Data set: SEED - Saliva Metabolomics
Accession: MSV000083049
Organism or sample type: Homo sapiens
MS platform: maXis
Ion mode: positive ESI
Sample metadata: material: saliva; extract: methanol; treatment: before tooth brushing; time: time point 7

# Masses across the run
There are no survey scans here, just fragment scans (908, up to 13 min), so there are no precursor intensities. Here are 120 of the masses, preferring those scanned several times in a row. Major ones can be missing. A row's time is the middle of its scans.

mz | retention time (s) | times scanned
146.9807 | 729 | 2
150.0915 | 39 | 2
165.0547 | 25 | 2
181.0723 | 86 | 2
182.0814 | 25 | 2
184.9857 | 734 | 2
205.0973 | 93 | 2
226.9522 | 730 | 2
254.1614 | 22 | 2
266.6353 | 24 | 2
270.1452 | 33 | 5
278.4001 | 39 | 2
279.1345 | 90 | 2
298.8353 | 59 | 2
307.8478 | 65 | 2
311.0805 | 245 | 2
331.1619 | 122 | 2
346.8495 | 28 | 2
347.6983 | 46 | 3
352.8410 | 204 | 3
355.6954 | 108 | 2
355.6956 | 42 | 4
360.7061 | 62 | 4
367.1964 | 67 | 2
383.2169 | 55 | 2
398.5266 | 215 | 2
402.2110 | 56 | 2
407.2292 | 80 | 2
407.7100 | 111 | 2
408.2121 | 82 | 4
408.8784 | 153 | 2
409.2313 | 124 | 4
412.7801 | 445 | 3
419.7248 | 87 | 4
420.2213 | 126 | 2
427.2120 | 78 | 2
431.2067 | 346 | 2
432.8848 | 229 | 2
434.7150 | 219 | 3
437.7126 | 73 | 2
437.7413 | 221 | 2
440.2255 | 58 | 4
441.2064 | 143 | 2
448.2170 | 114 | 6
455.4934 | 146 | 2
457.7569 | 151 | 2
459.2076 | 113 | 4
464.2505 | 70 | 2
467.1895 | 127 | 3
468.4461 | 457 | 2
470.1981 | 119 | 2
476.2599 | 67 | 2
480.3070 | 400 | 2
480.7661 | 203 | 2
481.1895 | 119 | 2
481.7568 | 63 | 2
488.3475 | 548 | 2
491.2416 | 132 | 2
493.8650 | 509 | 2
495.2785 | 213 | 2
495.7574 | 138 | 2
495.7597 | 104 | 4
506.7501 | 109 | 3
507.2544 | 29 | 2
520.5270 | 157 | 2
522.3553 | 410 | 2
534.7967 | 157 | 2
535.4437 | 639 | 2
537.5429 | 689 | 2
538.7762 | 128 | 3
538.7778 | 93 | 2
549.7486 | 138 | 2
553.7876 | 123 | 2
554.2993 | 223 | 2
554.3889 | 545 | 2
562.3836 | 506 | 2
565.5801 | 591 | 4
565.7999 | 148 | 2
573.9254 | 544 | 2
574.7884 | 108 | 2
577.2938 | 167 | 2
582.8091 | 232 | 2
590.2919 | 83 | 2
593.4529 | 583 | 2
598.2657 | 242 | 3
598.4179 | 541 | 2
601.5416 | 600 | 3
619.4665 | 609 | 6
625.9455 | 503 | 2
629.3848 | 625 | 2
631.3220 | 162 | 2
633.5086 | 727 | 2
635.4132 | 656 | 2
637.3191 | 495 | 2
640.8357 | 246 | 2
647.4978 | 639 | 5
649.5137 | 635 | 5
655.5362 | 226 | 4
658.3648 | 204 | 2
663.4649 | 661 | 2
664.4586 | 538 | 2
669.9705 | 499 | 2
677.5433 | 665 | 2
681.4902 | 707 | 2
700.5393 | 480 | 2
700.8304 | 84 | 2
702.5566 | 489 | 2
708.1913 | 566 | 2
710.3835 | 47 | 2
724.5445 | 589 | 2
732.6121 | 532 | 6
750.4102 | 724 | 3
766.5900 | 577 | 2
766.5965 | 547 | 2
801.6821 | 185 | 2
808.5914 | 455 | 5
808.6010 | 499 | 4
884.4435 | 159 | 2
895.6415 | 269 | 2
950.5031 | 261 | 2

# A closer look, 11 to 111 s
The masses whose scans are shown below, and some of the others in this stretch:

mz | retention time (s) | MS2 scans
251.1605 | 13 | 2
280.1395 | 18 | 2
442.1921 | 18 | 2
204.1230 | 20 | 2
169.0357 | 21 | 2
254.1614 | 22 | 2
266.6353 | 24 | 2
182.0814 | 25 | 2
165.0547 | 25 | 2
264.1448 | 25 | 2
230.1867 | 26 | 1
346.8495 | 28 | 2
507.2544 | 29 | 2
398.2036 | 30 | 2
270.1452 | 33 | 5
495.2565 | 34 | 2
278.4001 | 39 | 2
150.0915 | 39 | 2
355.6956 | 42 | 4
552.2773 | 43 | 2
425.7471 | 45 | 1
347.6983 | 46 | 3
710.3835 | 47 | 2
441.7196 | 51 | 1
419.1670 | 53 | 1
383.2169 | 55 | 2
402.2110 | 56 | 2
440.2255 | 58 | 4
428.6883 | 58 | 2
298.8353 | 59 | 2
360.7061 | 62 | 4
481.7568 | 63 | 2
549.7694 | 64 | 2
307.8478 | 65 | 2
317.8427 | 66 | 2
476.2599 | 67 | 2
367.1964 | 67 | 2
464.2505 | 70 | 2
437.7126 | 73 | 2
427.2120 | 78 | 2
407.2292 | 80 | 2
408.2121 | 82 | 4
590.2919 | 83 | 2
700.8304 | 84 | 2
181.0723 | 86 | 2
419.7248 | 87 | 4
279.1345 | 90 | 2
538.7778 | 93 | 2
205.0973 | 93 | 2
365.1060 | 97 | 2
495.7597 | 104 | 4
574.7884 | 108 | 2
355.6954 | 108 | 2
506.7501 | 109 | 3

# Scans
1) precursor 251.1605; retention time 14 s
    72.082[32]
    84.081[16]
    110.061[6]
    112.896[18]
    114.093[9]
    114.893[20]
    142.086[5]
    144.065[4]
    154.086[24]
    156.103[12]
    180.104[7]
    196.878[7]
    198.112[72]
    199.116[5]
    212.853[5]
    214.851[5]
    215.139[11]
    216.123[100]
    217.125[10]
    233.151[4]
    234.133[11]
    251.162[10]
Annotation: Assigned product ions: 216.123 C10H18NO4+, 198.112 C10H16NO3+. Ion C10H23N2O5+, likely [M+H]+ of C10H22N2O5; structure open.
Structure candidates for C10H22N2O5 [M+H]+, most likely first: 10% NCCCCNCC(=O)C(O)C(O)C(O)CO (in silico) | 6% NCCCCNCC1(O)OCC(O)C(O)C1O (in silico) | 4% NCCCCNC(C=O)C(O)C(O)C(O)CO (in silico) | 80% something else

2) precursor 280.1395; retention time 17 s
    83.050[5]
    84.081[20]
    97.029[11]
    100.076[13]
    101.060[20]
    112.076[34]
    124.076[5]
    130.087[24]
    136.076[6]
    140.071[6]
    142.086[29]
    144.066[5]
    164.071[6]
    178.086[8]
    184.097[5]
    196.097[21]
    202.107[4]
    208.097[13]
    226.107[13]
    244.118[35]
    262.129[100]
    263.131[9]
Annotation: Fragment formulas: 262.129 C11H20NO6+, 244.118 C11H18NO5+. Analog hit: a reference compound | CC(CO)NC(C=O)C(O)C(O)C(O)CO | [M+H]+ | delta +42.0106 | +C2H2O. (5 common, 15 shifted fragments) Likely C11H21NO7, observed as [M+H]+. The scaffold is a hypothesis.

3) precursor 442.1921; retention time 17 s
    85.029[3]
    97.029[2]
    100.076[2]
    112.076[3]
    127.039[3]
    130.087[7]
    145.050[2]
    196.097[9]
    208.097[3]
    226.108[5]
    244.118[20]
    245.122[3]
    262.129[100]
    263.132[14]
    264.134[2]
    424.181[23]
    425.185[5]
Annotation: Assigned ions: 424.181 C17H30NO11+, 262.129 C11H20NO6+, 244.118 C11H18NO5+, 226.108 C11H16NO4+, 196.097 C10H14NO3+, 130.087 C6H12NO2+. Ion C17H32NO12+, likely [M+H]+ of C17H31NO12; structure open.

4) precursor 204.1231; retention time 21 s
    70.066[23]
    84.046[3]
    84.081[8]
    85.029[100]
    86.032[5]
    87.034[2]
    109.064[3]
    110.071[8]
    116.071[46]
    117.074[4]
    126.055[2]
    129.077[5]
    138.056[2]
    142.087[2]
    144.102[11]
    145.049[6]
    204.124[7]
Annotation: Fragments: 144.102 C7H14NO2+, 116.071 C5H10NO2+, 85.029 C4H5O2+, 70.066 C4H8N+. Composition C9H18NO4+; not identified further.

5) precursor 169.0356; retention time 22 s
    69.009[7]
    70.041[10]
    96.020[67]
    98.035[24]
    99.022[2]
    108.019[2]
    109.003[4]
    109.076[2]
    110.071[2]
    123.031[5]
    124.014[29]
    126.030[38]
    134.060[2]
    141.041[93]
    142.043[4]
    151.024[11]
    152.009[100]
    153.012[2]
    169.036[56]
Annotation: Fragments: 141.041 C4H5N4O2+, 126.030 C4H4N3O2+, 96.020 C3H2N3O+. [M+H]+ of Uric acid (C5H4N4O3); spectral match. O=c1[nH]c(=O)c2[nH]c(=O)[nH]c2[nH]1

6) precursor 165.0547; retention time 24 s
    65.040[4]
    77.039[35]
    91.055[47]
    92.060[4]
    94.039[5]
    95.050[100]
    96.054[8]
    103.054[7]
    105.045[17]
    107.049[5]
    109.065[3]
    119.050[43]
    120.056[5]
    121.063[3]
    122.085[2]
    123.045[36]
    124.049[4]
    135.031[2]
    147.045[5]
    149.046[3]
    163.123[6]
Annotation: Fragment formulas: 123.045 C7H7O2+, 119.050 C8H7O+, 95.050 C6H7O+, 91.055 C7H7+. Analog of Tyrosine (NC(Cc1ccc(O)cc1)C(=O)O); mass difference -17.0265, -H3N. 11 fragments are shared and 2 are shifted. Ion formula C9H9O3+. The formula is firmer than the structure.

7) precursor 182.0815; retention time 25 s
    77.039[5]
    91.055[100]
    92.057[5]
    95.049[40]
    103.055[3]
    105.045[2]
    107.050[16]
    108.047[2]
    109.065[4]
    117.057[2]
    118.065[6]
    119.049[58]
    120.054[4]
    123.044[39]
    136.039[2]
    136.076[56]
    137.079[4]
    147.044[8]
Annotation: Losses: CH2O2 (formic acid (or H2O + CO)) to 136.076. Characteristic ions: 136.076 tyrosine immonium, 91.055 benzyl/tropylium. C9H11NO3, seen as [M+H]+. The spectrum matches Tyrosine, NC(Cc1ccc(O)cc1)C(=O)O (MSI level 2). Isomers are not excluded. Belongs to Organic acids and derivatives / Carboxylic acids and derivatives.

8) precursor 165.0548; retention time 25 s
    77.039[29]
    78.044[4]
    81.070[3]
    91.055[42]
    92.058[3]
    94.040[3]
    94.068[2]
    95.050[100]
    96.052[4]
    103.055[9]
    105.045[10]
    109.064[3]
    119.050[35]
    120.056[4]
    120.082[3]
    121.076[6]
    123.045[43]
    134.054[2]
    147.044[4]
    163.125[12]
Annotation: Peaks explained: 123.045 C7H7O2+, 95.050 C6H7O+, 91.055 C7H7+. Composition C9H9O3+; not identified further.

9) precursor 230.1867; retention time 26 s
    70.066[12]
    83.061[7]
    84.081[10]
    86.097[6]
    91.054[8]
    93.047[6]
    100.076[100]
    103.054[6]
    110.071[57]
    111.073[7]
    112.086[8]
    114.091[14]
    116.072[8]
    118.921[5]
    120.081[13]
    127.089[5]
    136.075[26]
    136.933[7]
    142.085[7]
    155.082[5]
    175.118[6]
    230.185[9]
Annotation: Fragment formulas: 120.081 C8H10N+, 114.091 C6H12NO+, 110.071 C5H8N3+, 100.076 C5H10NO+, 84.081 C5H10N+, 70.066 C4H8N+. Ion C11H24N3O2+, likely [M+H]+ of C11H23N3O2; structure open.

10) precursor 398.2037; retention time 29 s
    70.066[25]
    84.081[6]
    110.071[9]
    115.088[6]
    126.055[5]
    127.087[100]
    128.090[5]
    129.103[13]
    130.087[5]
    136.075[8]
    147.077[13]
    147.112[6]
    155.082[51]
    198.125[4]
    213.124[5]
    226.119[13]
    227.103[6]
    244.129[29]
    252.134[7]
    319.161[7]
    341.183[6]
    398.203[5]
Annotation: Fragments: 155.082 C7H11N2O2+, 127.087 C6H11N2O+. Ion C17H28N5O6+, likely [M+H]+ of C17H27N5O6; structure open. Class: Polypeptides.
Structure candidates for C17H27N5O6 [M+H]+, most likely first: 17% NCC(=O)N1CCCC1C(=O)N1CCCC1C(=O)NC(CCC(N)=O)C(=O)O (in silico) | 8% CC(NC(=O)C1CCCN1C(=O)CN)C(=O)NCC(=O)N1CCCC1C(=O)O | 75% something else

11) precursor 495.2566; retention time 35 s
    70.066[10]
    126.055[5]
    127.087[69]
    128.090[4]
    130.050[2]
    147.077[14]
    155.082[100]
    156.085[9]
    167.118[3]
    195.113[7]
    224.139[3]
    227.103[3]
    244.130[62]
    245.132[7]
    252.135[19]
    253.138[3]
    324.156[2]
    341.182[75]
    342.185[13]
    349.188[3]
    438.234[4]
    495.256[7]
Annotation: Ion C22H35N6O7+, likely [M+H]+ of C22H34N6O7; structure open.
Structure candidates for C22H34N6O7 [M+H]+, most likely first: 23% NCC(=O)N1CCCC1C(=O)N1CCCC1C(=O)N1CCCC1C(=O)NC(CCC(N)=O)C(=O)O (in silico) | 77% something else

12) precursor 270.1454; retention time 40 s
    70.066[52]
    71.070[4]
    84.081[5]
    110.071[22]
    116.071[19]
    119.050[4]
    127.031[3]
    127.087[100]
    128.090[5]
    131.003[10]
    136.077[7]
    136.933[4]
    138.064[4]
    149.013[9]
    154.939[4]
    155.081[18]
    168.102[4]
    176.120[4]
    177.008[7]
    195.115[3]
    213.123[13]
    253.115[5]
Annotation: Fragments: 213.123 C10H17N2O3+, 155.081 C7H11N2O2+, 127.087 C6H11N2O+, 116.071 C5H10NO2+, 110.071 C5H8N3+, 70.066 C4H8N+. Composition C12H20N3O4+; not identified further.

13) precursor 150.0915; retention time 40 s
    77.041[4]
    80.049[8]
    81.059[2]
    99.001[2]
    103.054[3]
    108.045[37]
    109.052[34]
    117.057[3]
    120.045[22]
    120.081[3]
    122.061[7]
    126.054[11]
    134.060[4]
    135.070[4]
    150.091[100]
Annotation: Fragments: 120.045 C7H6NO+, 108.045 C6H6NO+. Composition C9H12NO+; not identified further.

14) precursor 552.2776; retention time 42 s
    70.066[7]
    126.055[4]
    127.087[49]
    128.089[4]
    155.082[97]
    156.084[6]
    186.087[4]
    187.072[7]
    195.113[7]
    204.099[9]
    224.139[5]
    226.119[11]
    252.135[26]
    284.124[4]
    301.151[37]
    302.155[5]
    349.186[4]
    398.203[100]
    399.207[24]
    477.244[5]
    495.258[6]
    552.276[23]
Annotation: Peaks explained: 398.203 C17H28N5O6+, 155.082 C7H11N2O2+, 127.087 C6H11N2O+. Ion C24H38N7O8+, likely [M+H]+ of C24H37N7O8; structure open. Class: Polypeptides.
Structure candidates for C24H37N7O8 [M+H]+, most likely first: 22% NCC(=O)N1CCCC1C(=O)N1CCCC1C(=O)N1CCCC1C(=O)NC(CCC(N)=O)C(=O)NCC(=O)O (in silico) | 78% something else

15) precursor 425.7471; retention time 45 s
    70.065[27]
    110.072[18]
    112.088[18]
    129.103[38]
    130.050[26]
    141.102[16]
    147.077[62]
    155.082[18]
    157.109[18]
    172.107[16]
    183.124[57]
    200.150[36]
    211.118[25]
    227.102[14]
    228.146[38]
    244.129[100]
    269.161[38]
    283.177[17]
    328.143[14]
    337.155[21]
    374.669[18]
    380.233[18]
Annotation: Small ions: 130.050 C5H8NO3+, 129.103 C6H13N2O+, 70.065 C4H8N+.

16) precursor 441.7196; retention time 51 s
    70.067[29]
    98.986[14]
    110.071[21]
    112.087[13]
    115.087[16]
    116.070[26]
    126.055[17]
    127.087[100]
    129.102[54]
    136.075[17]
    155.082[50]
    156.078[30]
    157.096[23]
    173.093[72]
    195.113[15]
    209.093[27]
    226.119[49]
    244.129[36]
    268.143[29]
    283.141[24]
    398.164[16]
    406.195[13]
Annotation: Small ions: 116.070 C5H10NO2+, 115.087 C5H11N2O+.

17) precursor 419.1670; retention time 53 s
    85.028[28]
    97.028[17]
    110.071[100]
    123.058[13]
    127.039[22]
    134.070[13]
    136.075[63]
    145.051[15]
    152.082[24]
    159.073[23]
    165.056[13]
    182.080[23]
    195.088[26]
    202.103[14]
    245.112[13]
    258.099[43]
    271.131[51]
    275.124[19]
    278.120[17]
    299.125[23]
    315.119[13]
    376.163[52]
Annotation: Precursor loses HNCO to 376.163. Small ions: 85.028 C4H5O2+.

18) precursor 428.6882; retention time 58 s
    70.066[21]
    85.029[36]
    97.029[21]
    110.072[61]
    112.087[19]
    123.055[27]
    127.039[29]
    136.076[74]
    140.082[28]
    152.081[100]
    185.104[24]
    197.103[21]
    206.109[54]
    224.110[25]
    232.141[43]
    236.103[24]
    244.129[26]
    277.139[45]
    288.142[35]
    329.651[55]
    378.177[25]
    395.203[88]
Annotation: Small ions: 97.029 C5H5O2+, 85.029 C4H5O2+, 70.066 C4H8N+.

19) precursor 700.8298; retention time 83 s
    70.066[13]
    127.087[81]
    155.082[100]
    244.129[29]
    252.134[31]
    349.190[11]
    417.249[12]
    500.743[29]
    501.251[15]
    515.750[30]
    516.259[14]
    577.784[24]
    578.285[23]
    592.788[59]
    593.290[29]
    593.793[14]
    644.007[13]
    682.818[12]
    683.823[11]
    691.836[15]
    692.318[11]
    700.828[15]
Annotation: Precursor loses H2O to 682.818. Small ions: 70.066 C4H8N+.

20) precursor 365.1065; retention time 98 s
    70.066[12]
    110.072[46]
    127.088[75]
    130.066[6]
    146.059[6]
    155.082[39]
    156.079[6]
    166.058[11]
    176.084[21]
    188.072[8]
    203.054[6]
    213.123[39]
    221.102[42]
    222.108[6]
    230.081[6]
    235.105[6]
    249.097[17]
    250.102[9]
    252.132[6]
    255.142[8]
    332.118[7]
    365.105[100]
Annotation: Small ions: 130.066 C9H8N+, 127.088 C6H11N2O+, 70.066 C4H8N+.

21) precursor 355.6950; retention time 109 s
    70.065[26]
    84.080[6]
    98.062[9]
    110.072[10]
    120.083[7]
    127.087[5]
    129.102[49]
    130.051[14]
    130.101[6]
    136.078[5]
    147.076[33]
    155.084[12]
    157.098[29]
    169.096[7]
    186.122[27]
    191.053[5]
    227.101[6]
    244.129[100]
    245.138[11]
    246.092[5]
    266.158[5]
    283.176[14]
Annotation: Small ions: 147.076 C5H11N2O3+, 130.051 C5H8NO3+, 84.080 C5H10N+, 70.065 C4H8N+.

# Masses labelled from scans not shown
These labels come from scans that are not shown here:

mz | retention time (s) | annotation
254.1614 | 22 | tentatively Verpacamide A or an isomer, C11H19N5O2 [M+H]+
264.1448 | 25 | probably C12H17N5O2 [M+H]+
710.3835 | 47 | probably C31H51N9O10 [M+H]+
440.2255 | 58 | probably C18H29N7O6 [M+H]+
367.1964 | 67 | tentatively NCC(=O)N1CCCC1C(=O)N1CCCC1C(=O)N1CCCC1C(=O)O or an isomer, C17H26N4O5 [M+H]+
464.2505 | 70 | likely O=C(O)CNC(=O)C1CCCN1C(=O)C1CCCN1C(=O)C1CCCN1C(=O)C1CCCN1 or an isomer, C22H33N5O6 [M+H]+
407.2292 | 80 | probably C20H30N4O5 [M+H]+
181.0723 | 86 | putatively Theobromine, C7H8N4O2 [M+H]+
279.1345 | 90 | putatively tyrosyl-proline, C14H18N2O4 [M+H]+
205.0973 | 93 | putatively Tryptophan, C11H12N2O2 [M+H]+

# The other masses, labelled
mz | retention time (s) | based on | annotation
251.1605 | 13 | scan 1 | probably C10H22N2O5 [M+H]+
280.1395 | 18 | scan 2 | probably C11H21NO7 [M+H]+
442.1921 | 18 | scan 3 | probably C17H31NO12 [M+H]+
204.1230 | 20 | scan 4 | C9H18NO4+
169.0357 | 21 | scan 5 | putatively Uric acid, C5H4N4O3 [M+H]+
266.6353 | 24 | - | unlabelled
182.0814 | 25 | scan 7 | putatively Tyrosine, C9H11NO3 [M+H]+
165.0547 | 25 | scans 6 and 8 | C9H9O3+
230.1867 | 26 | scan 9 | probably C11H23N3O2 [M+H]+
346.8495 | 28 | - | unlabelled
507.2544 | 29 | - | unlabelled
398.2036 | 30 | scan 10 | probably C17H27N5O6 [M+H]+
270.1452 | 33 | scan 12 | C12H20N3O4+
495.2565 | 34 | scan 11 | probably C22H34N6O7 [M+H]+
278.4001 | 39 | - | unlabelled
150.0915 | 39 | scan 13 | C9H12NO+
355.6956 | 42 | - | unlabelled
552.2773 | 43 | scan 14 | probably C24H37N7O8 [M+H]+
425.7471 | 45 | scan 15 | unlabelled
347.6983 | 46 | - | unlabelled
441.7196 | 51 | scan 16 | unlabelled
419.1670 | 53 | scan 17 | unlabelled
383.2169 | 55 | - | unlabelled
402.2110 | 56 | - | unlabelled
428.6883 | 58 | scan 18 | unlabelled
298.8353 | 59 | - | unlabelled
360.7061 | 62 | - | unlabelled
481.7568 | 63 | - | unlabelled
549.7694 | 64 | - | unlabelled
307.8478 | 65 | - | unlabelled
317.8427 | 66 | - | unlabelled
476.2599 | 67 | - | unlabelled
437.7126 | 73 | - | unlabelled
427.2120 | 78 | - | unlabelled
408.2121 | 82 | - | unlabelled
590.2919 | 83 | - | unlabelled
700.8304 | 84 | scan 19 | unlabelled
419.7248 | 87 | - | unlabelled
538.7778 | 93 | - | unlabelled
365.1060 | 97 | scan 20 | unlabelled
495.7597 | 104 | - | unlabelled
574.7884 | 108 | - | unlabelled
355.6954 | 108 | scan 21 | unlabelled
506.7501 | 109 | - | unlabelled